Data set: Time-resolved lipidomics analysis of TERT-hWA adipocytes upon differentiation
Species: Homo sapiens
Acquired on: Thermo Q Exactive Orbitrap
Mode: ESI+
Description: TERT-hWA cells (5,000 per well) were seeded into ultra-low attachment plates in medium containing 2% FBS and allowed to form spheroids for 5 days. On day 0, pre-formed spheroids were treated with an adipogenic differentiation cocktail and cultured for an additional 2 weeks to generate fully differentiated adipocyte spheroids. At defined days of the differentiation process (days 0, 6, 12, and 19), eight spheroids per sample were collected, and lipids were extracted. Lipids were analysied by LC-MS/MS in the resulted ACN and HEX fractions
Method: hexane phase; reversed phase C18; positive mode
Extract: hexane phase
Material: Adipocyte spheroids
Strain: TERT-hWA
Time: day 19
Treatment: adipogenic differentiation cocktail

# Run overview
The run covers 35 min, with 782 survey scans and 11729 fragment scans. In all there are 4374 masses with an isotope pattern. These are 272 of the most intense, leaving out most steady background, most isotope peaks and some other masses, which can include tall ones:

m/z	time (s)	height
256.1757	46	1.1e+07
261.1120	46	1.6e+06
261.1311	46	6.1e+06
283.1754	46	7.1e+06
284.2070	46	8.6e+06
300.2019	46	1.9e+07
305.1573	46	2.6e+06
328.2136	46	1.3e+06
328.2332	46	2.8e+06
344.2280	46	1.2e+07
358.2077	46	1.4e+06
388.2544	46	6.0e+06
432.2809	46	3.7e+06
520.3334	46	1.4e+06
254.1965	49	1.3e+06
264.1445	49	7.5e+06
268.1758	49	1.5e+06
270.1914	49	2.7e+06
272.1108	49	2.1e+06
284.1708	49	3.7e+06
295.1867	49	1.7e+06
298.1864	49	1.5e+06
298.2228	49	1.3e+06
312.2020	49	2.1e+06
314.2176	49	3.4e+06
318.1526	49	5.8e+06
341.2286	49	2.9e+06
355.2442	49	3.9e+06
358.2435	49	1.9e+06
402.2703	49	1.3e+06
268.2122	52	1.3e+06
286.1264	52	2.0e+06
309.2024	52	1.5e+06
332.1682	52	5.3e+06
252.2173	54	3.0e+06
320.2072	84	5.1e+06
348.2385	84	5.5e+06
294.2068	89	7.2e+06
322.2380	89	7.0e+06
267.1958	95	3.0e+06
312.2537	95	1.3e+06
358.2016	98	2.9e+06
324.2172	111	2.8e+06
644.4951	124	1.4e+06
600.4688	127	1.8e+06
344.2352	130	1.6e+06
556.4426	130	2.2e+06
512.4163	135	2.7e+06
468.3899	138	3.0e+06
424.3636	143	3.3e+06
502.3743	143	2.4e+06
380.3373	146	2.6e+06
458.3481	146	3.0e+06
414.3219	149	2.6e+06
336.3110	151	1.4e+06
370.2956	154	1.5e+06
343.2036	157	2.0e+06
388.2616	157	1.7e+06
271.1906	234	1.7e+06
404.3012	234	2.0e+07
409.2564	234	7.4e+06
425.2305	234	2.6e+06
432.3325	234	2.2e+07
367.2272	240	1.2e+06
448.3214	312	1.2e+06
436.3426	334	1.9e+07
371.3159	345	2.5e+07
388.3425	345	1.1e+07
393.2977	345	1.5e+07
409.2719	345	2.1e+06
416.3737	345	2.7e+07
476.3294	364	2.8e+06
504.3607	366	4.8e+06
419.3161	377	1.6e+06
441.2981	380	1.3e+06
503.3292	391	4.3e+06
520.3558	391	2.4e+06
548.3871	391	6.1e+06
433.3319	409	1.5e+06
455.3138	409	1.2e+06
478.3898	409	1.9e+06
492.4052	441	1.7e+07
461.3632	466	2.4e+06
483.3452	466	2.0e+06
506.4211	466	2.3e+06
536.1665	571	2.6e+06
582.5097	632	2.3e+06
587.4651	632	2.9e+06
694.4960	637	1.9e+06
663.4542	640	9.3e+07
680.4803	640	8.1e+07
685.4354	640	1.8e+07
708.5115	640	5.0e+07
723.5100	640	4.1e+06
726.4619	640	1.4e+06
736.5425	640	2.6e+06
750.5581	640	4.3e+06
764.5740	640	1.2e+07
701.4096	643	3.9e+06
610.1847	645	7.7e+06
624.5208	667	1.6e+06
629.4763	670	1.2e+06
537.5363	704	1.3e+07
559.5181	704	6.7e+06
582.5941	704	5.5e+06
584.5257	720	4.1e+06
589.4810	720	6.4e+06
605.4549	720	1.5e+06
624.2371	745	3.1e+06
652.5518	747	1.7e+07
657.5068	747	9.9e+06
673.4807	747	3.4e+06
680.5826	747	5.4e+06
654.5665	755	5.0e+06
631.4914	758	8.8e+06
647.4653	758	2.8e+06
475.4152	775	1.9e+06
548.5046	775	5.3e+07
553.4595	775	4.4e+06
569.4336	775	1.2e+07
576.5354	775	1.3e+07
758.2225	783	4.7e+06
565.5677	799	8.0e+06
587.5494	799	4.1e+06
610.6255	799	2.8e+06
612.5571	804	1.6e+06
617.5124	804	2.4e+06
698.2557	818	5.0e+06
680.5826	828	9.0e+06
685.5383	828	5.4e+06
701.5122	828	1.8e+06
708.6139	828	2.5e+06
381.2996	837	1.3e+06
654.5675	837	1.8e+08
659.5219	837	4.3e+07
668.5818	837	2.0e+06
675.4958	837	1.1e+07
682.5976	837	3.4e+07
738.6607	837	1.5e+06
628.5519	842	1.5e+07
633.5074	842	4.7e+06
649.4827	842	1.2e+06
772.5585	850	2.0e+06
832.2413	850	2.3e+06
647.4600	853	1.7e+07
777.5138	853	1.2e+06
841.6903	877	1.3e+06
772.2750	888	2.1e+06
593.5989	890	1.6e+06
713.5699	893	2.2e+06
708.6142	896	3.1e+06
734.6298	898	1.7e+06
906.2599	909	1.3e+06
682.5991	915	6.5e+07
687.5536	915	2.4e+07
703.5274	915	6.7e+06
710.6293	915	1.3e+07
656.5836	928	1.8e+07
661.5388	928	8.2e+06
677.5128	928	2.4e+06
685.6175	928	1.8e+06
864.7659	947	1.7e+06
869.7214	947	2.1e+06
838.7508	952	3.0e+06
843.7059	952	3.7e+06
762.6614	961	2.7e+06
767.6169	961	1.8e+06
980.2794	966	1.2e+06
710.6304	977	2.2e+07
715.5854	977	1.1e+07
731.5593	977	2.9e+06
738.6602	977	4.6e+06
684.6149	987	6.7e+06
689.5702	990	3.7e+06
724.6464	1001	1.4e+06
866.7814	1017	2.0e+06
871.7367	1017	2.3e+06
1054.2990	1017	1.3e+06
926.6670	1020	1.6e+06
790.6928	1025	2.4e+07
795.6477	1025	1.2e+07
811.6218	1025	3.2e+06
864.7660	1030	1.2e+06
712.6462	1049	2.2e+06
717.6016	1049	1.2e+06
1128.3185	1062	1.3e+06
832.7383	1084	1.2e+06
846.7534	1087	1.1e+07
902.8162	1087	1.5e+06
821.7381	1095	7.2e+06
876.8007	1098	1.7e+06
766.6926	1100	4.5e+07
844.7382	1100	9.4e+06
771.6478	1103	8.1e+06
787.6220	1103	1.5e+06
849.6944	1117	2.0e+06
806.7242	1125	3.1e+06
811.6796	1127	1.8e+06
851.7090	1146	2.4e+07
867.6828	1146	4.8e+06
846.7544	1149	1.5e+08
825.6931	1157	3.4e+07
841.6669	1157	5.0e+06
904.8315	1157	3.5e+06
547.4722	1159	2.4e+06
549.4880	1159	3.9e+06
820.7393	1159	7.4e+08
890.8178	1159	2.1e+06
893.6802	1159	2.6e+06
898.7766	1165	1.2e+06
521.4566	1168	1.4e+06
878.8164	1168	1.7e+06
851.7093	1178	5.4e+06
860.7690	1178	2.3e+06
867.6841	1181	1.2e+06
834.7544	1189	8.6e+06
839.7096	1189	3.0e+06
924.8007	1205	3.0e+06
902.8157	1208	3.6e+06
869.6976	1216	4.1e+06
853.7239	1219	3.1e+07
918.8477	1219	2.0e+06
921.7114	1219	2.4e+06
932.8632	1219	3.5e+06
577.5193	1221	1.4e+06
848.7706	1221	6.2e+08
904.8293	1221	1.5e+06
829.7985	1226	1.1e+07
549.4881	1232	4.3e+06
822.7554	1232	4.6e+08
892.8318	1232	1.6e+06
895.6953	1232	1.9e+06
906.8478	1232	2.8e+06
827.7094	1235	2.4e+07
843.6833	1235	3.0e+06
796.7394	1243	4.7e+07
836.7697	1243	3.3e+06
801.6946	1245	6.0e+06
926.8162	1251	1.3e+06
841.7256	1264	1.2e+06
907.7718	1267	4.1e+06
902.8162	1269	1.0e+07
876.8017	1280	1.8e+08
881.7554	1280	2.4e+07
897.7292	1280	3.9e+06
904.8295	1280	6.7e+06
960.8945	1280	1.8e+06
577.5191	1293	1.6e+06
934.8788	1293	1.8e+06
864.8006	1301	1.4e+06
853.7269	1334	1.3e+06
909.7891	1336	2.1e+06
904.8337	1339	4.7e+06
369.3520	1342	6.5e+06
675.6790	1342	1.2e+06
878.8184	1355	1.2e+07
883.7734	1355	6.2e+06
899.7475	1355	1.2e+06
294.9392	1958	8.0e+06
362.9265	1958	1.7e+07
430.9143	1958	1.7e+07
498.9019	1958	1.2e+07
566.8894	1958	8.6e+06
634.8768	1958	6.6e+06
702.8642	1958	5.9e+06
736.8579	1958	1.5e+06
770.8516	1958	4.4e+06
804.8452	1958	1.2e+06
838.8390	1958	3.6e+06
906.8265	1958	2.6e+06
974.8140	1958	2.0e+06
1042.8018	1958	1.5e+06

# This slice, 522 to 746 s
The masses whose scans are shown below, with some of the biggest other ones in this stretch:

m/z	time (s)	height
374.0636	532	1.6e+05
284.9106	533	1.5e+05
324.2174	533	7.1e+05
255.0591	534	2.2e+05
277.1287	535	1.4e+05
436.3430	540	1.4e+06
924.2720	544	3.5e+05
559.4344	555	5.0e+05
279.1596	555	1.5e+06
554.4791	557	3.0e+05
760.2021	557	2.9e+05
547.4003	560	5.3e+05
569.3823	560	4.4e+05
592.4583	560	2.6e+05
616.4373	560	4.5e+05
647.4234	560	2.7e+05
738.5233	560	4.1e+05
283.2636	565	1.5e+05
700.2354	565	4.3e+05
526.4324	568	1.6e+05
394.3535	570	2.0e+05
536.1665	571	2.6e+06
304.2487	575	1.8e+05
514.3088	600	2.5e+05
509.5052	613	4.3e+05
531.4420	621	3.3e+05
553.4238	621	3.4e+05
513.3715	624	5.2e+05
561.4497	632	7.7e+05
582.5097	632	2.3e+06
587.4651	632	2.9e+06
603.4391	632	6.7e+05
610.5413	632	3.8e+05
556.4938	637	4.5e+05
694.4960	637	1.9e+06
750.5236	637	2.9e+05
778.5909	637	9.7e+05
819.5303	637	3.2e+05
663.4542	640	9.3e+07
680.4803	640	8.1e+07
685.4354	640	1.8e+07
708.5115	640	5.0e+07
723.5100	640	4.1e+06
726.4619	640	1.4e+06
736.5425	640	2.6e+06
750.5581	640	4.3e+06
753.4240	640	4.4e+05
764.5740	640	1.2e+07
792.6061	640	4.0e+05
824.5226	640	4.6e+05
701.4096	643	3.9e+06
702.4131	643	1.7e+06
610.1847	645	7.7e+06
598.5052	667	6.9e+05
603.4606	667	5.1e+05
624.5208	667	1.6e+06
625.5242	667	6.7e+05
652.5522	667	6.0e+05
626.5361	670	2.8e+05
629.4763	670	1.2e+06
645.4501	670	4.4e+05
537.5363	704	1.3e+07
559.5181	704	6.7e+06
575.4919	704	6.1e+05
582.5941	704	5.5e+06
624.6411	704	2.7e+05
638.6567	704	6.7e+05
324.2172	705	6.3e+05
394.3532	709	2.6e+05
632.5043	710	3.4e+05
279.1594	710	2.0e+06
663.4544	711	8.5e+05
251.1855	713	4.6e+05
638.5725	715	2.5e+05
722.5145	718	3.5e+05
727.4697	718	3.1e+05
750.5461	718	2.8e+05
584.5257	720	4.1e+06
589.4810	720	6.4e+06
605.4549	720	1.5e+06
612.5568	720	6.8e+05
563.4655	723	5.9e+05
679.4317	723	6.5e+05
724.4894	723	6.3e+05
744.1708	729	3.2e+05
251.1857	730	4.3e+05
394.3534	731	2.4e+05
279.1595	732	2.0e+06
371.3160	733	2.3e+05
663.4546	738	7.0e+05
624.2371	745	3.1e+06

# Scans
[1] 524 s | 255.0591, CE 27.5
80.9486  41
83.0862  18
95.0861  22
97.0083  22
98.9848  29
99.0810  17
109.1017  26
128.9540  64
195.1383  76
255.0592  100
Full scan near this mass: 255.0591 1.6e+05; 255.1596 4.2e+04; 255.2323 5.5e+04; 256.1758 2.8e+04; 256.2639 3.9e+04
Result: Not annotated.

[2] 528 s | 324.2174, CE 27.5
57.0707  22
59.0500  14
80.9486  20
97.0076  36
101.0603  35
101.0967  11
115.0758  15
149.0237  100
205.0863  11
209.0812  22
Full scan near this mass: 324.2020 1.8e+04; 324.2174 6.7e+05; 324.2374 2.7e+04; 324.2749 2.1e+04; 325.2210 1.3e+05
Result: Likely formula C18H26O4 ([M+NH4]+, ion C18H30NO4+). Confidence 0.72. Class: Benzene and substituted derivatives.
Candidates for C18H26O4 [M+NH4]+, with the chance of each:
2-O-heptyl 1-O-propyl benzene-1,2-dicarboxylate, CCCCCCCOC(=O)c1ccccc1C(=O)OCCC 16%
CCCOC(=O)c1ccccc1C(=O)OC(C(C)C)C(C)C 6%
4-O-heptyl 1-O-propyl benzene-1,4-dicarboxylate, CCCCCCCOC(=O)c1ccc(C(=O)OCCC)cc1 5%
3-O-heptyl 1-O-propyl benzene-1,3-dicarboxylate, CCCCCCCOC(=O)c1cccc(C(=O)OCCC)c1 3%
not listed 70%
Peaks:
209.0812 = C11H13O4+ loss of C7H17N
149.0237 = C8H5O3+
115.0758 = C6H11O2+
101.0967 = C6H13O+
101.0603 = C5H9O2+
59.0500 = C3H7O+
57.0707 = C4H9+

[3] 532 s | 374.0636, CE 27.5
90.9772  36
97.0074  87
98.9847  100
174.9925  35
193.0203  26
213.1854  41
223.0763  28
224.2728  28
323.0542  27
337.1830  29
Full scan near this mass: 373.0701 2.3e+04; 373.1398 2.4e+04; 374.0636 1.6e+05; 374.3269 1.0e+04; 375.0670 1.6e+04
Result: Reads as inorganic or metal-containing ion. A better scan would help confirm this. Confidence 0.78.

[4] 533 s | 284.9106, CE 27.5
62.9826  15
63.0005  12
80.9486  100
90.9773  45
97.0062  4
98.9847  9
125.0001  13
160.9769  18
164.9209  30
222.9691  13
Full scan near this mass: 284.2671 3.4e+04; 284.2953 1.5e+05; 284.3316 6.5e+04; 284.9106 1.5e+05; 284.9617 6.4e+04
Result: Reads as inorganic or metal-containing ion. Confidence 0.80. The spectrum may be mixed.

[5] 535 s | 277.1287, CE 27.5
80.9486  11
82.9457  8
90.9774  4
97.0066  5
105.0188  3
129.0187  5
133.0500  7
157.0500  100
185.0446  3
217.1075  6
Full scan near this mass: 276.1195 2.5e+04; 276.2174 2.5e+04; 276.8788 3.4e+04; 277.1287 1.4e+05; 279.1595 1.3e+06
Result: [M+H]+ of C12H20O7, probably Triethyl citrate, CCOC(=O)CC(O)(CC(=O)OCC)C(=O)OCC. Confidence 0.88. Class: Carboxylic acids and derivatives.
Candidates for C12H20O7 [M+H]+, with the chance of each:
Triethyl citrate, CCOC(=O)CC(O)(CC(=O)OCC)C(=O)OCC 88%
not listed 12%
Peaks:
217.1075 = C10H17O5+ loss of C2H4O2
157.0500 = C7H9O4+ loss of C5H12O3
133.0500 = C5H9O4+ loss of C7H12O3
129.0187 = C5H5O4+ loss of C7H16O3

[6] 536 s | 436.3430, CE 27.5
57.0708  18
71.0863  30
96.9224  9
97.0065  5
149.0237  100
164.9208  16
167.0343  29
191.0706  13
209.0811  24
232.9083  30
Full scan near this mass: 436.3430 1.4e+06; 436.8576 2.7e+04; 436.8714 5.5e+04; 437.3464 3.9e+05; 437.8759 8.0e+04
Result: [M+NH4]+ of C26H42O4; a weak lead is Diisononyl phthalate, CC(C)CCCCCCOC(=O)c1ccccc1C(=O)OCCCCCCC(C)C or something close to it. Confidence 0.68. Class: Benzene and substituted derivatives.
Candidates for C26H42O4 [M+NH4]+, with the chance of each:
Diisononyl phthalate, CC(C)CCCCCCOC(=O)c1ccccc1C(=O)OCCCCCCC(C)C 27%
3-O-pentadecyl 1-O-propyl benzene-1,3-dicarboxylate, CCCCCCCCCCCCCCCOC(=O)c1cccc(C(=O)OCCC)c1 3%
Dinonyl phthalate, CCCCCCCCCOC(=O)c1ccccc1C(=O)OCCCCCCCCC 3%
Octyl decyl phthalate, CCCCCCCCCCOC(=O)c1ccccc1C(=O)OCCCCCCCC 3%
not listed 64%
Peaks:
209.0811 = C11H13O4+
191.0706 = C11H11O3+
167.0343 = C8H7O4+
149.0237 = C8H5O3+
71.0863 = C5H11+
57.0708 = C4H9+

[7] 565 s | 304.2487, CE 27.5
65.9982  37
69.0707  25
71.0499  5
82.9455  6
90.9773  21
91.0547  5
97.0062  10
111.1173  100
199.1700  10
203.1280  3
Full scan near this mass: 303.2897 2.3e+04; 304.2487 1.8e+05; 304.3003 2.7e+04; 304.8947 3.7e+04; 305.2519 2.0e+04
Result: Composition C16H34NO4+; not identified further. Confidence 0.99. Class: Carboxylic acids and derivatives.
Peaks:
199.1700 = C12H23O2+ loss of C4H11NO2
111.1173 = C8H15+ loss of C8H19NO4
91.0547 = C7H7+
71.0499 = C4H7O+
69.0707 = C5H9+

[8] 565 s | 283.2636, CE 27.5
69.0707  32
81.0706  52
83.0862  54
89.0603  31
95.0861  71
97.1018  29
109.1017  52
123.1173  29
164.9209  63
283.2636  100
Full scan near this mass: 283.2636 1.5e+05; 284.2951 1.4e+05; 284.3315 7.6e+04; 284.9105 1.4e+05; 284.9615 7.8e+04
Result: Likely formula C18H34O2 ([M+H]+, ion C18H35O2+). Confidence 0.92.
Peaks:
283.2636 = C18H35O2+ (precursor)
123.1173 = C9H15+ loss of C9H20O2
109.1017 = C8H13+ loss of C10H22O2
97.1018 = C7H13+ loss of C11H22O2
95.0861 = C7H11+ loss of C11H24O2
83.0862 = C6H11+
81.0706 = C6H9+
69.0707 = C5H9+

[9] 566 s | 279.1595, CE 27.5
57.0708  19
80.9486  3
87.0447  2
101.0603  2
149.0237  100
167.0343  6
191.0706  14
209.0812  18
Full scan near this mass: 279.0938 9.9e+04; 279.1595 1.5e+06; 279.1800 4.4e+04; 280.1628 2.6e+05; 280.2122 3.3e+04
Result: Likely formula C16H22O4 ([M+H]+, ion C16H23O4+). Confidence 0.96. Class: Benzene and substituted derivatives.
Candidates for C16H22O4 [M+H]+, with the chance of each:
2-O-pentan-2-yl 1-O-propyl benzene-1,2-dicarboxylate, CCCOC(=O)c1ccccc1C(=O)OC(C)CCC 6%
Dibutyl phthalate, CCCCOC(=O)c1ccccc1C(=O)OCCCC 4%
Diisobutyl phthalate, CC(C)COC(=O)c1ccccc1C(=O)OCC(C)C 3%
not listed 87%
Peaks:
209.0812 = C11H13O4+ loss of C5H10
191.0706 = C11H11O3+ loss of C5H12O
167.0343 = C8H7O4+ loss of C8H16
149.0237 = C8H5O3+ loss of C8H18O
57.0708 = C4H9+

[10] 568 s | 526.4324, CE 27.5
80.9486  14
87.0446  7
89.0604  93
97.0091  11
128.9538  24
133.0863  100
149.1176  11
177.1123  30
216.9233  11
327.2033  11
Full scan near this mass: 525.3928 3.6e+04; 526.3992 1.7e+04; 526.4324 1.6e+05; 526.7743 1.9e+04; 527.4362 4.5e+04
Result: Likely formula C27H56O8 ([M+NH4]+, ion C27H60NO8+). Confidence 0.91. Class: Organooxygen compounds.
Candidates for C27H56O8 [M+NH4]+, with the chance of each:
CCCCCCCCCCCCCOCCOCCOCCOCCOCCOCCOCCO 27%
CC(C)CCCCCCCCCCOCCOCCOCCOCCOCCOCCOCCO 7%
CCCCCCCCCCCC(C)OCCOCCOCCOCCOCCOCCOCCO (in silico) 4%
not listed 62%
Peaks:
327.2033 = C14H31O8+ loss of C13H29N
149.1176 = C7H17O3+
87.0446 = C4H7O2+

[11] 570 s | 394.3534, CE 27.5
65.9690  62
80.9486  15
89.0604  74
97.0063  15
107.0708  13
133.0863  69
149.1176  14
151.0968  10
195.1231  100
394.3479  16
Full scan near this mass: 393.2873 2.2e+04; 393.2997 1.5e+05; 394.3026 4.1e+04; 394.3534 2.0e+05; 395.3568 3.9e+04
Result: Likely formula C21H44O5 ([M+NH4]+, ion C21H48NO5+). Confidence 0.94. Class: Organooxygen compounds.
Candidates for C21H44O5 [M+NH4]+, with the chance of each:
2-[2-[2-(2-tridecoxyethoxy)ethoxy]ethoxy]ethanol, CCCCCCCCCCCCCOCCOCCOCCOCCO 13%
2-[2-[2-(2-tridecan-7-yloxyethoxy)ethoxy]ethoxy]ethanol, CCCCCCC(CCCCCC)OCCOCCOCCOCCO 6%
CCCCCCCCCCCC(C)OCCOCCOCCOCCO (in silico) 4%
not listed 77%
Peaks:
195.1231 = C8H19O5+ loss of C13H29N
151.0968 = C6H15O4+
149.1176 = C7H17O3+
107.0708 = C4H11O3+

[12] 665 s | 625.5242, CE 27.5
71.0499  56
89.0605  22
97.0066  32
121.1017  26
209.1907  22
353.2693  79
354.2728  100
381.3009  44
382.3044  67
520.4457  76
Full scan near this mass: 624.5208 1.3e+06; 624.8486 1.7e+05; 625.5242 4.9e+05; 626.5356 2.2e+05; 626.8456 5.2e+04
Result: Composition C37H70NO6+; not identified further. Confidence 0.94. Class: Glycerolipids. What was isolated is the M+1 isotope of that ion.

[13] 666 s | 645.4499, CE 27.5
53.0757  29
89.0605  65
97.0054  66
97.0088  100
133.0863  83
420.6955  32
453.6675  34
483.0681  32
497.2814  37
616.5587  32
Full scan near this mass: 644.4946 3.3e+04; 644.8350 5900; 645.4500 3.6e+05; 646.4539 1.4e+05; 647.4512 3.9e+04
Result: Composition C37H66KO6+; not identified further. This ion alone may not settle the call. Much of the strong signal is not assigned to this ion.

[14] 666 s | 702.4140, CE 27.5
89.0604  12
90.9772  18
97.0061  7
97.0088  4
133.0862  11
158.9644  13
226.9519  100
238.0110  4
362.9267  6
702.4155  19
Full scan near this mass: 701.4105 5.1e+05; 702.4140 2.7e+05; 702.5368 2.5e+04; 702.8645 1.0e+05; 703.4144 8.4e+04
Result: Low-mass fragments fit 133.0862 C6H13O3+, 89.0604 C4H9O2+.

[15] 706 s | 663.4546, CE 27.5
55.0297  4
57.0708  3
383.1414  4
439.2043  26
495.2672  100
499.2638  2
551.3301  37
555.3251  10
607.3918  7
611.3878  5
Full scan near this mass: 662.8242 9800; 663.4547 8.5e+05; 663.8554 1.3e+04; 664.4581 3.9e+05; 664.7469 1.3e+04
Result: Tris(2,4-di-tert-butylphenyl)phosphate, C42H63O4P, [M+H]+, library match (level 2). SMILES CC(C)(C)c1ccc(OP(=O)(Oc2ccc(C(C)(C)C)cc2C(C)(C)C)Oc2ccc(C(C)(C)C)cc2C(C)(C)C)c(C(C)(C)C)c1 Regioisomers cannot be ruled out by MS2. Class: Organic acids and derivatives / Organic phosphoric acids and derivatives.
Peaks:
607.3918 = C38H56O4P+ loss of C4H8
551.3301 = C34H48O4P+ loss of C8H16
495.2672 = C30H40O4P+ loss of C12H24
439.2043 = C26H32O4P+
383.1414 = C22H24O4P+

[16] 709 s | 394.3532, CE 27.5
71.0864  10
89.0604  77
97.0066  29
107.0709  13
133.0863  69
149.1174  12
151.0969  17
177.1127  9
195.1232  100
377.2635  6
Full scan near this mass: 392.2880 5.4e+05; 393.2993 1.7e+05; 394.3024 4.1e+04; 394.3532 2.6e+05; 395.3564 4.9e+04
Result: Likely formula C21H44O5 ([M+NH4]+, ion C21H48NO5+). Confidence 0.95. Class: Organooxygen compounds.
Candidates for C21H44O5 [M+NH4]+, with the chance of each:
2-[2-[2-(2-tridecoxyethoxy)ethoxy]ethoxy]ethanol, CCCCCCCCCCCCCOCCOCCOCCOCCO 13%
2-[2-[2-(2-tridecan-7-yloxyethoxy)ethoxy]ethoxy]ethanol, CCCCCCC(CCCCCC)OCCOCCOCCOCCO 6%
CCCCCCCCCCCC(C)OCCOCCOCCOCCO (in silico) 4%
not listed 77%
Peaks:
195.1232 = C8H19O5+ loss of C13H29N
151.0969 = C6H15O4+
149.1174 = C7H17O3+
107.0709 = C4H11O3+
71.0864 = C5H11+

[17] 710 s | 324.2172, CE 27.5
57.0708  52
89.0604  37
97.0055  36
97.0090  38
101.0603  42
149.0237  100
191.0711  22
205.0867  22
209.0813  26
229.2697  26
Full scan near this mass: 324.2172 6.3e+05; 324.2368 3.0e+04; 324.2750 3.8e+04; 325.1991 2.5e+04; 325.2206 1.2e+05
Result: Composition C18H30NO4+; not identified further. Confidence 0.93.
Candidates for C18H26O4 [M+NH4]+, with the chance of each:
2-O-heptyl 1-O-propyl benzene-1,2-dicarboxylate, CCCCCCCOC(=O)c1ccccc1C(=O)OCCC 11%
4-O-heptyl 1-O-propyl benzene-1,4-dicarboxylate, CCCCCCCOC(=O)c1ccc(C(=O)OCCC)cc1 5%
CCCOC(=O)c1ccccc1C(=O)OC(C(C)C)C(C)C 4%
not listed 80%
Peaks:
209.0813 = C11H13O4+ loss of C7H17N
149.0237 = C8H5O3+
101.0603 = C5H9O2+
57.0708 = C4H9+

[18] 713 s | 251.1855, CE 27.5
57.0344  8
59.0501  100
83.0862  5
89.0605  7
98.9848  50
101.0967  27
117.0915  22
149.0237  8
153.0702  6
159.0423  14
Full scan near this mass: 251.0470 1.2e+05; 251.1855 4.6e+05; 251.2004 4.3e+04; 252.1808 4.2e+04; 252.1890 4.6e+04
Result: Likely formula C12H26O5 ([M+H]+, ion C12H27O5+). Confidence 0.98. Class: Organooxygen compounds.
Candidates for C12H26O5 [M+H]+, with the chance of each:
Tetrapropylene glycol, CC(O)COC(C)COC(C)COC(C)CO 31%
1-[2-[2-(2-hydroxypropoxy)propoxy]propoxy]propan-2-ol, CC(O)COCC(C)OCC(C)OCC(C)O 6%
3-[3-[3-(3-hydroxypropoxy)propoxy]propoxy]propan-1-ol, OCCCOCCCOCCCOCCCO 5%
CC(O)COC(C)COCC(C)OCC(C)O 3%
not listed 55%
Peaks:
117.0915 = C6H13O2+ loss of C6H14O3
101.0967 = C6H13O+ loss of C6H14O4
89.0605 = C4H9O2+ loss of C8H18O3
83.0862 = C6H11+
59.0501 = C3H7O+ loss of C9H20O4
57.0344 = C3H5O+

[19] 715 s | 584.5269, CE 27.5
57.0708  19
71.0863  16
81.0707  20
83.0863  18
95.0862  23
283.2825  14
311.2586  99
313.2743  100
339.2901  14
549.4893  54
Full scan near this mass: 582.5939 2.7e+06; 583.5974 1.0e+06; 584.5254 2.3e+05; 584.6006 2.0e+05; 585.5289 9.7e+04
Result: Likely formula C35H66O5 ([M+NH4]+, ion C35H70NO5+). Confidence 0.96. Class: Glycerolipids.
Peaks:
549.4893 = C35H65O4+ loss of H2O + NH3
339.2901 = C21H39O3+
313.2743 = C19H37O3+
311.2586 = C19H35O3+
95.0862 = C7H11+
83.0863 = C6H11+
81.0707 = C6H9+
71.0863 = C5H11+
57.0708 = C4H9+

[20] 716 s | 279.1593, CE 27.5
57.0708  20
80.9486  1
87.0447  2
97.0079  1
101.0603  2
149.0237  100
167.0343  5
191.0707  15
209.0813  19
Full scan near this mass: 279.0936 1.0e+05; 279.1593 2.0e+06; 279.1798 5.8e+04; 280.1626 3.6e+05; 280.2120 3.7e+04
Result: Likely formula C16H22O4 ([M+H]+, ion C16H23O4+). Confidence 0.96. Class: Benzene and substituted derivatives.
Candidates for C16H22O4 [M+H]+, with the chance of each:
2-O-pentan-2-yl 1-O-propyl benzene-1,2-dicarboxylate, CCCOC(=O)c1ccccc1C(=O)OC(C)CCC 6%
Dibutyl phthalate, CCCCOC(=O)c1ccccc1C(=O)OCCCC 4%
Diisobutyl phthalate, CC(C)COC(=O)c1ccccc1C(=O)OCC(C)C 3%
not listed 87%
Peaks:
209.0813 = C11H13O4+ loss of C5H10
191.0707 = C11H11O3+ loss of C5H12O
167.0343 = C8H7O4+ loss of C8H16
149.0237 = C8H5O3+ loss of C8H18O
57.0708 = C4H9+

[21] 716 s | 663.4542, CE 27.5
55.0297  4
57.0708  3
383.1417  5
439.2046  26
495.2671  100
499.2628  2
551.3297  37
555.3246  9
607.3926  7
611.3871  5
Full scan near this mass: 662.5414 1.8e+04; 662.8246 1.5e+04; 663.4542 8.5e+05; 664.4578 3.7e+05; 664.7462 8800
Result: Level 2: Tris(2,4-di-tert-butylphenyl)phosphate | C42H63O4P | [M+H]+ | CC(C)(C)c1ccc(OP(=O)(Oc2ccc(C(C)(C)C)cc2C(C)(C)C)Oc2ccc(C(C)(C)C)cc2C(C)(C)C)c(C(C)(C)C)c1. Compound class: Organic phosphoric acids and derivatives.
Peaks:
607.3926 = C38H56O4P+ loss of C4H8
551.3297 = C34H48O4P+ loss of C8H16
495.2671 = C30H40O4P+ loss of C12H24
439.2046 = C26H32O4P+
383.1417 = C22H24O4P+

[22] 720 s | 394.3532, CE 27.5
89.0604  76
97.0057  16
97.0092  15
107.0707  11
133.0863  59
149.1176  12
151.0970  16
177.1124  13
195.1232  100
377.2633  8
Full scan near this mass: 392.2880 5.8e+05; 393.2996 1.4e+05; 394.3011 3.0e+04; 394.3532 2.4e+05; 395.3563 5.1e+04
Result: Likely formula C21H44O5 ([M+NH4]+, ion C21H48NO5+). Confidence 0.94. Class: Organooxygen compounds.
Candidates for C21H44O5 [M+NH4]+, with the chance of each:
2-[2-[2-(2-tridecoxyethoxy)ethoxy]ethoxy]ethanol, CCCCCCCCCCCCCOCCOCCOCCOCCO 13%
2-[2-[2-(2-tridecan-7-yloxyethoxy)ethoxy]ethoxy]ethanol, CCCCCCC(CCCCCC)OCCOCCOCCOCCO 6%
CCCCCCCCCCCC(C)OCCOCCOCCOCCO (in silico) 4%
not listed 77%
Peaks:
195.1232 = C8H19O5+ loss of C13H29N
151.0970 = C6H15O4+
149.1176 = C7H17O3+
107.0707 = C4H11O3+

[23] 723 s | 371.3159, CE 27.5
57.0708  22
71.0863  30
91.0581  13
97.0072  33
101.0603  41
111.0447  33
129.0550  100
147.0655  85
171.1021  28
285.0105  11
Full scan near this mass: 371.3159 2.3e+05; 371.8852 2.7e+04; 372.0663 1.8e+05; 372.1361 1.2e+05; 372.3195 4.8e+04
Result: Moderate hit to Di(2-ethylhexyl) adipate, CCCCC(CC)COC(=O)CCCCC(=O)OCC(CC)CCCC; C22H42O4 as [M+H]+. The formula is firmer than the structure. Belongs to Lipids and lipid-like molecules > Fatty Acyls.
Peaks:
147.0655 = C6H11O4+
129.0550 = C6H9O3+
111.0447 = C6H7O2+
101.0603 = C5H9O2+
71.0863 = C5H11+
57.0708 = C4H9+

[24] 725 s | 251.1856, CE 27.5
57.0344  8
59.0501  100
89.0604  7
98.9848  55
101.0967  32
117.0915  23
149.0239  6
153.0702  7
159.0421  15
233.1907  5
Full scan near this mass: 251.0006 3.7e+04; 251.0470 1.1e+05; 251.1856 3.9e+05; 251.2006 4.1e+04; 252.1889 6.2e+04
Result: Likely formula C12H26O5 ([M+H]+, ion C12H27O5+). Confidence 0.98. Class: Organooxygen compounds.
Candidates for C12H26O5 [M+H]+, with the chance of each:
Tetrapropylene glycol, CC(O)COC(C)COC(C)COC(C)CO 31%
1-[2-[2-(2-hydroxypropoxy)propoxy]propoxy]propan-2-ol, CC(O)COCC(C)OCC(C)OCC(C)O 6%
3-[3-[3-(3-hydroxypropoxy)propoxy]propoxy]propan-1-ol, OCCCOCCCOCCCOCCCO 5%
CC(O)COC(C)COCC(C)OCC(C)O 3%
not listed 55%
Peaks:
117.0915 = C6H13O2+ loss of C6H14O3
101.0967 = C6H13O+ loss of C6H14O4
89.0604 = C4H9O2+ loss of C8H18O3
59.0501 = C3H7O+ loss of C9H20O4
57.0344 = C3H5O+

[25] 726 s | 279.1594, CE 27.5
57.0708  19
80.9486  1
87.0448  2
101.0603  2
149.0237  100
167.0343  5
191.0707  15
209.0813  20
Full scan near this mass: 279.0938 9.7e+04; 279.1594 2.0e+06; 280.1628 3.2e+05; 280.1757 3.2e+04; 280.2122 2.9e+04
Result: Likely formula C16H22O4 ([M+H]+, ion C16H23O4+). Confidence 0.96. Class: Benzene and substituted derivatives.
Candidates for C16H22O4 [M+H]+, with the chance of each:
2-O-pentan-2-yl 1-O-propyl benzene-1,2-dicarboxylate, CCCOC(=O)c1ccccc1C(=O)OC(C)CCC 6%
Dibutyl phthalate, CCCCOC(=O)c1ccccc1C(=O)OCCCC 4%
Diisobutyl phthalate, CC(C)COC(=O)c1ccccc1C(=O)OCC(C)C 3%
not listed 87%
Peaks:
209.0813 = C11H13O4+ loss of C5H10
191.0707 = C11H11O3+ loss of C5H12O
167.0343 = C8H7O4+ loss of C8H16
149.0237 = C8H5O3+ loss of C8H18O
57.0708 = C4H9+

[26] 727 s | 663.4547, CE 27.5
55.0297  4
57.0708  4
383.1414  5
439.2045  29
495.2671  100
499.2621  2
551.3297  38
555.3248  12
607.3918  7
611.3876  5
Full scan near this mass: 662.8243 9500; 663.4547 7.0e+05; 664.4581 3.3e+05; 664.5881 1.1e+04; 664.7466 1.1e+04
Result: Neutral formula C42H63O4P ([M+H]+); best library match Tris(2,4-di-tert-butylphenyl)phosphate, SMILES CC(C)(C)c1ccc(OP(=O)(Oc2ccc(C(C)(C)C)cc2C(C)(C)C)Oc2ccc(C(C)(C)C)cc2C(C)(C)C)c(C(C)(C)C)c1. Class: Organic acids and derivatives / Organic phosphoric acids and derivatives.
Peaks:
607.3918 = C38H56O4P+ loss of C4H8
551.3297 = C34H48O4P+ loss of C8H16
495.2671 = C30H40O4P+ loss of C12H24
439.2045 = C26H32O4P+
383.1414 = C22H24O4P+

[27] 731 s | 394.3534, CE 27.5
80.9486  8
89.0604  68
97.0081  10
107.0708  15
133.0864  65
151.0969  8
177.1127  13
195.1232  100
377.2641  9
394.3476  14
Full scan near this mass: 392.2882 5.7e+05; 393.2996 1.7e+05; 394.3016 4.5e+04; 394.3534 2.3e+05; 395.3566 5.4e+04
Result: Likely formula C21H44O5 ([M+NH4]+, ion C21H48NO5+). Confidence 0.95. Class: Organooxygen compounds.
Candidates for C21H44O5 [M+NH4]+, with the chance of each:
2-[2-[2-(2-tridecoxyethoxy)ethoxy]ethoxy]ethanol, CCCCCCCCCCCCCOCCOCCOCCOCCO 13%
2-[2-[2-(2-tridecan-7-yloxyethoxy)ethoxy]ethoxy]ethanol, CCCCCCC(CCCCCC)OCCOCCOCCOCCO 6%
CCCCCCCCCCCC(C)OCCOCCOCCOCCO (in silico) 4%
not listed 77%
Peaks:
195.1232 = C8H19O5+ loss of C13H29N
151.0969 = C6H15O4+
107.0708 = C4H11O3+

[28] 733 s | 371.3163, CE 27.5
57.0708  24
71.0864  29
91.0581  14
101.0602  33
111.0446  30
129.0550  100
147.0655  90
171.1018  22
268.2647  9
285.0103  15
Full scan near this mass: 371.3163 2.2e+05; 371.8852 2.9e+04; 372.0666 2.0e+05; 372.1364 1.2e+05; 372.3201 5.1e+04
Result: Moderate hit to Di(2-ethylhexyl) adipate, CCCCC(CC)COC(=O)CCCCC(=O)OCC(CC)CCCC; C22H42O4 as [M+H]+. The formula is firmer than the structure. Class: Lipids and lipid-like molecules / Fatty Acyls.
Peaks:
147.0655 = C6H11O4+
129.0550 = C6H9O3+
111.0446 = C6H7O2+
101.0602 = C5H9O2+
71.0864 = C5H11+
57.0708 = C4H9+

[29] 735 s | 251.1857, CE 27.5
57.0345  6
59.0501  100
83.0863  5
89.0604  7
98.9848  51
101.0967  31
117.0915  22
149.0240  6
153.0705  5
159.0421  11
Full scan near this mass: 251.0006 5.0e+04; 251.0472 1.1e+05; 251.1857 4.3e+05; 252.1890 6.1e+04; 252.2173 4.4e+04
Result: Likely formula C12H26O5 ([M+H]+, ion C12H27O5+). Confidence 0.98. Class: Organooxygen compounds.
Candidates for C12H26O5 [M+H]+, with the chance of each:
Tetrapropylene glycol, CC(O)COC(C)COC(C)COC(C)CO 31%
1-[2-[2-(2-hydroxypropoxy)propoxy]propoxy]propan-2-ol, CC(O)COCC(C)OCC(C)OCC(C)O 6%
3-[3-[3-(3-hydroxypropoxy)propoxy]propoxy]propan-1-ol, OCCCOCCCOCCCOCCCO 5%
CC(O)COC(C)COCC(C)OCC(C)O 3%
not listed 55%
Peaks:
117.0915 = C6H13O2+ loss of C6H14O3
101.0967 = C6H13O+ loss of C6H14O4
89.0604 = C4H9O2+ loss of C8H18O3
83.0863 = C6H11+
59.0501 = C3H7O+ loss of C9H20O4
57.0345 = C3H5O+

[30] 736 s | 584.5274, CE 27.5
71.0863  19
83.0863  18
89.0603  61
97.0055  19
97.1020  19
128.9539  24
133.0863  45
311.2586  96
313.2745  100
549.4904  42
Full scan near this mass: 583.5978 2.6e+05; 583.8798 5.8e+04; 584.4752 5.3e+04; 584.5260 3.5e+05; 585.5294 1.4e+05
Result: Lipid: DG 16:0_16:1 (C35H66O5, [M+NH4]+). Chain lengths come from the fragments; sn-positions and double-bond positions are open.
Peaks:
549.4904 = C35H65O4+ loss of H2O + NH3
313.2745 = C19H37O3+
311.2586 = C19H35O3+
97.1020 = C7H13+
83.0863 = C6H11+
71.0863 = C5H11+

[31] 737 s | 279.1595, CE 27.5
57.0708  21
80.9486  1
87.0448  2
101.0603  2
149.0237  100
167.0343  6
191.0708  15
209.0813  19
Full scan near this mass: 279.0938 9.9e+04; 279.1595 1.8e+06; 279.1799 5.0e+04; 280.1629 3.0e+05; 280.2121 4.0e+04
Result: Likely formula C16H22O4 ([M+H]+, ion C16H23O4+). Confidence 0.96. Class: Benzene and substituted derivatives.
Candidates for C16H22O4 [M+H]+, with the chance of each:
2-O-pentan-2-yl 1-O-propyl benzene-1,2-dicarboxylate, CCCOC(=O)c1ccccc1C(=O)OC(C)CCC 6%
Dibutyl phthalate, CCCCOC(=O)c1ccccc1C(=O)OCCCC 4%
Diisobutyl phthalate, CC(C)COC(=O)c1ccccc1C(=O)OCC(C)C 3%
not listed 87%
Peaks:
209.0813 = C11H13O4+ loss of C5H10
191.0708 = C11H11O3+ loss of C5H12O
167.0343 = C8H7O4+ loss of C8H16
149.0237 = C8H5O3+ loss of C8H18O
57.0708 = C4H9+

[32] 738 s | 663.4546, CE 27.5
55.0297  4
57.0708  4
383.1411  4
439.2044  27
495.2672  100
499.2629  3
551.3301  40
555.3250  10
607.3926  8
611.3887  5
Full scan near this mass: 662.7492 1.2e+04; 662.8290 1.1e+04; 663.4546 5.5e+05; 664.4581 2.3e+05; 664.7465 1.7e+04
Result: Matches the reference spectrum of Tris(2,4-di-tert-butylphenyl)phosphate. Formula C42H63O4P, ion [M+H]+, structure CC(C)(C)c1ccc(OP(=O)(Oc2ccc(C(C)(C)C)cc2C(C)(C)C)Oc2ccc(C(C)(C)C)cc2C(C)(C)C)c(C(C)(C)C)c1. Compound class: Organic acids and derivatives / Organic phosphoric acids and derivatives.
Peaks:
607.3926 = C38H56O4P+ loss of C4H8
551.3301 = C34H48O4P+ loss of C8H16
495.2672 = C30H40O4P+ loss of C12H24
439.2044 = C26H32O4P+
383.1411 = C22H24O4P+

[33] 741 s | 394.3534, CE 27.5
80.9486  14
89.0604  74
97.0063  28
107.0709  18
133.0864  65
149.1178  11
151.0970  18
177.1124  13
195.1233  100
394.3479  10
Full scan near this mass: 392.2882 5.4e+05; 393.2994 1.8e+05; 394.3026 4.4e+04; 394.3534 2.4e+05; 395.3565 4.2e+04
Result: Likely formula C21H44O5 ([M+NH4]+, ion C21H48NO5+). Confidence 0.94. Class: Organooxygen compounds.
Candidates for C21H44O5 [M+NH4]+, with the chance of each:
2-[2-[2-(2-tridecoxyethoxy)ethoxy]ethoxy]ethanol, CCCCCCCCCCCCCOCCOCCOCCOCCO 13%
2-[2-[2-(2-tridecan-7-yloxyethoxy)ethoxy]ethoxy]ethanol, CCCCCCC(CCCCCC)OCCOCCOCCOCCO 6%
CCCCCCCCCCCC(C)OCCOCCOCCOCCO (in silico) 4%
not listed 77%
Peaks:
195.1233 = C8H19O5+ loss of C13H29N
151.0970 = C6H15O4+
149.1178 = C7H17O3+
107.0709 = C4H11O3+

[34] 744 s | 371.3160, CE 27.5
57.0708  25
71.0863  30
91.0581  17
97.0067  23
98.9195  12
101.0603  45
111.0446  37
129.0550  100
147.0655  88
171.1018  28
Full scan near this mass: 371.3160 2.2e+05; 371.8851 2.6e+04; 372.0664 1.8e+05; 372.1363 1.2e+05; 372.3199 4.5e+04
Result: Level 3: C22H42O4 | [M+H]+ | Di(2-ethylhexyl) adipate or isomer | C(C)C(CCCC)COC(=O)CCCCC(=O)OCC(CC)CCCC. Compound class: Lipids and lipid-like molecules > Fatty Acyls.
Peaks:
147.0655 = C6H11O4+
129.0550 = C6H9O3+
111.0446 = C6H7O2+
101.0603 = C5H9O2+
71.0863 = C5H11+
57.0708 = C4H9+

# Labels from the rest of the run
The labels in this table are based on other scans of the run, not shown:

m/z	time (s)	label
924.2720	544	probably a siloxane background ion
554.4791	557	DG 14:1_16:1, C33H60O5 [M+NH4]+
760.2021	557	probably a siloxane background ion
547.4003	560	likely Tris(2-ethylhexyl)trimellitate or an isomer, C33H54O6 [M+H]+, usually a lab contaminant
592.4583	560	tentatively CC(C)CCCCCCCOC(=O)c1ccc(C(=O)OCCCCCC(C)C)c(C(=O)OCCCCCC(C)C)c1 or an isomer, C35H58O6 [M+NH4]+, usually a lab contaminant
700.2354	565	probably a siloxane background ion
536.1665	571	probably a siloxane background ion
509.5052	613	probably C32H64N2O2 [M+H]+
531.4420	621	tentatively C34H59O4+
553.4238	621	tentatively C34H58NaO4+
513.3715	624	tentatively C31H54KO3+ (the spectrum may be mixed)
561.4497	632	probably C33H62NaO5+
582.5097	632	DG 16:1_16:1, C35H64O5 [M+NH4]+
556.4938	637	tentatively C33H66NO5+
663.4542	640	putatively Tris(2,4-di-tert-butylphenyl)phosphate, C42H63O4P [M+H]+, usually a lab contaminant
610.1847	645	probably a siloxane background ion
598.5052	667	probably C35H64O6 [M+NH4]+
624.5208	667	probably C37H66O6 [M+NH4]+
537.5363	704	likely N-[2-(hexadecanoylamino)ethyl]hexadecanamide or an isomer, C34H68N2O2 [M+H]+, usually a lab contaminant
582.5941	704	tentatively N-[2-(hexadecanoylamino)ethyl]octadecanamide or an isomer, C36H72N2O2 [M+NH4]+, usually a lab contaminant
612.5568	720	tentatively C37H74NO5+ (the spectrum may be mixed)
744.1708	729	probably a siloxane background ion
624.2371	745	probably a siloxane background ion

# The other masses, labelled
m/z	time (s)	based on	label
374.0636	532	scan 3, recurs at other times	probably an inorganic or metal-containing ion (perhaps background, or a peak's tail)
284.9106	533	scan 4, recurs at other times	probably an inorganic or metal-containing ion (perhaps background, or a peak's tail)
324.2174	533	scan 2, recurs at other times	probably C18H26O4 [M+NH4]+ (perhaps background, or a peak's tail)
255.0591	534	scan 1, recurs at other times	no label (perhaps background, or a peak's tail)
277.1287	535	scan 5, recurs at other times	likely Triethyl citrate, C12H20O7 [M+H]+, usually a lab contaminant (perhaps background, or a peak's tail)
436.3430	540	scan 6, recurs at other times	tentatively Diisononyl phthalate or an isomer, C26H42O4 [M+NH4]+, usually a lab contaminant (perhaps background, or a peak's tail)
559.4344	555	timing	probably [M+Na]+ of the molecule that gives 554.4791 (DG 14:1_16:1)
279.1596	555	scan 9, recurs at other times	probably C16H22O4 [M+H]+ (perhaps background, or a peak's tail)
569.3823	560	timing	probably [M+Na]+ of the molecule that gives 547.4003 (likely Tris(2-ethylhexyl)trimellitate or an isomer), usually a lab contaminant
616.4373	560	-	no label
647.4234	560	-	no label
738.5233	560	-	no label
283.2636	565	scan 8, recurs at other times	probably C18H34O2 [M+H]+ (perhaps background, or a peak's tail)
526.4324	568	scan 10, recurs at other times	probably C27H56O8 [M+NH4]+ (perhaps background, or a peak's tail)
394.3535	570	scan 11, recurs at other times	probably C21H44O5 [M+NH4]+ (perhaps background, or a peak's tail)
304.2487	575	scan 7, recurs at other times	C16H34NO4+ (perhaps background, or a peak's tail)
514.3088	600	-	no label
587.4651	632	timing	probably [M+Na]+ of the molecule that gives 582.5097 (DG 16:1_16:1)
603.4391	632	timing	probably [M+K]+ of the molecule that gives 582.5097 (DG 16:1_16:1)
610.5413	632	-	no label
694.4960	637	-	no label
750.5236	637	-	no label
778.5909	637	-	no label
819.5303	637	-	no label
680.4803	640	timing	probably [M+NH4]+ of the molecule that gives 663.4542 (putatively Tris(2,4-di-tert-butylphenyl)phosphate), usually a lab contaminant
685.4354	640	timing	probably [M+Na]+ of the molecule that gives 663.4542 (putatively Tris(2,4-di-tert-butylphenyl)phosphate), usually a lab contaminant
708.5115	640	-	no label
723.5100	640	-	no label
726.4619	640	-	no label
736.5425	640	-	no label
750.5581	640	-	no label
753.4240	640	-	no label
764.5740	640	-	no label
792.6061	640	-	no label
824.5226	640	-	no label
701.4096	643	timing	probably [M+K]+ of the molecule that gives 663.4542 (putatively Tris(2,4-di-tert-butylphenyl)phosphate), usually a lab contaminant
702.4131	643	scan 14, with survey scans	probably an isotope peak of 701.4096
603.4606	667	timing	probably [M+Na]+ of the molecule that gives 598.5052 (C35H64O6)
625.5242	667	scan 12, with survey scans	probably an isotope peak of 624.5208
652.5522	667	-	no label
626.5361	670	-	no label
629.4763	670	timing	probably [M+Na]+ of the molecule that gives 624.5208 (C37H66O6)
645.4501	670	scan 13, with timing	probably [M+K]+ of the molecule that gives 624.5208 (C37H66O6)
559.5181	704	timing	probably [M+Na]+ of the molecule that gives 537.5363 (likely N-[2-(hexadecanoylamino)ethyl]hexadecanamide or an isomer), usually a lab contaminant
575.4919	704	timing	probably [M+K]+ of the molecule that gives 537.5363 (likely N-[2-(hexadecanoylamino)ethyl]hexadecanamide or an isomer), usually a lab contaminant
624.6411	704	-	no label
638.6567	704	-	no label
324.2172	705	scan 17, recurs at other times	C18H30NO4+ (perhaps background, or a peak's tail)
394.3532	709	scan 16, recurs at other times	probably C21H44O5 [M+NH4]+ (perhaps background, or a peak's tail)
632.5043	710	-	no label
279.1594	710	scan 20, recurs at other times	probably C16H22O4 [M+H]+ (perhaps background, or a peak's tail)
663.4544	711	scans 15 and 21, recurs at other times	putatively Tris(2,4-di-tert-butylphenyl)phosphate, C42H63O4P [M+H]+, usually a lab contaminant (perhaps background, or a peak's tail)
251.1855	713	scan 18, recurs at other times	probably C12H26O5 [M+H]+ (perhaps background, or a peak's tail)
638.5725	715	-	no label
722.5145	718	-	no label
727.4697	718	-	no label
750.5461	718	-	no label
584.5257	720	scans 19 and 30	DG 16:0_16:1, C35H66O5 [M+NH4]+
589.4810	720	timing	probably [M+Na]+ of the molecule that gives 584.5257 (DG 16:0_16:1)
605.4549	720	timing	probably [M+K]+ of the molecule that gives 584.5257 (DG 16:0_16:1)
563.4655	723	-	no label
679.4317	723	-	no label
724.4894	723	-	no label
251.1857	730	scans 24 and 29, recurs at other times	probably C12H26O5 [M+H]+ (perhaps background, or a peak's tail)
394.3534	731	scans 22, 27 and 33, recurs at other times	probably C21H44O5 [M+NH4]+ (perhaps background, or a peak's tail)
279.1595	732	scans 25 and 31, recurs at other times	probably C16H22O4 [M+H]+ (perhaps background, or a peak's tail)
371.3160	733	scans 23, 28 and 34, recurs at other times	tentatively Di(2-ethylhexyl) adipate or an isomer, C22H42O4 [M+H]+, usually a lab contaminant (perhaps background, or a peak's tail)
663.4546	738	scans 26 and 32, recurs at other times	putatively Tris(2,4-di-tert-butylphenyl)phosphate, C42H63O4P [M+H]+, usually a lab contaminant (perhaps background, or a peak's tail)

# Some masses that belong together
- At 557 s, 2 masses probably come from one molecule, DG 14:1_16:1 (C33H60O5): 554.4791 [M+NH4]+ and 559.4344 [M+Na]+.
- At 560 s, 2 masses probably come from one molecule, likely Tris(2-ethylhexyl)trimellitate or an isomer (C33H54O6), usually a lab contaminant: 547.4003 [M+H]+ and 569.3823 [M+Na]+.
- At 632 s, 3 masses probably come from one molecule, DG 16:1_16:1 (C35H64O5): 582.5097 [M+NH4]+, 587.4651 [M+Na]+ and 603.4391 [M+K]+.
- At 640 s, 4 masses probably come from one molecule, putatively Tris(2,4-di-tert-butylphenyl)phosphate (C42H63O4P), usually a lab contaminant: 663.4542 [M+H]+, 685.4354 [M+Na]+, 680.4803 [M+NH4]+ and 701.4096 [M+K]+.
- At 667 s, 3 masses probably come from one molecule, C37H66O6: 624.5208 [M+NH4]+, 629.4763 [M+Na]+ and 645.4501 [M+K]+.
- At 667 s, 2 masses probably come from one molecule, C35H64O6: 598.5052 [M+NH4]+ and 603.4606 [M+Na]+.
- At 704 s, 3 masses probably come from one molecule, likely N-[2-(hexadecanoylamino)ethyl]hexadecanamide or an isomer (C34H68N2O2), usually a lab contaminant: 537.5363 [M+H]+, 559.5181 [M+Na]+ and 575.4919 [M+K]+.
- At 720 s, 3 masses probably come from one molecule, DG 16:0_16:1 (C35H66O5): 584.5257 [M+NH4]+, 589.4810 [M+Na]+ and 605.4549 [M+K]+.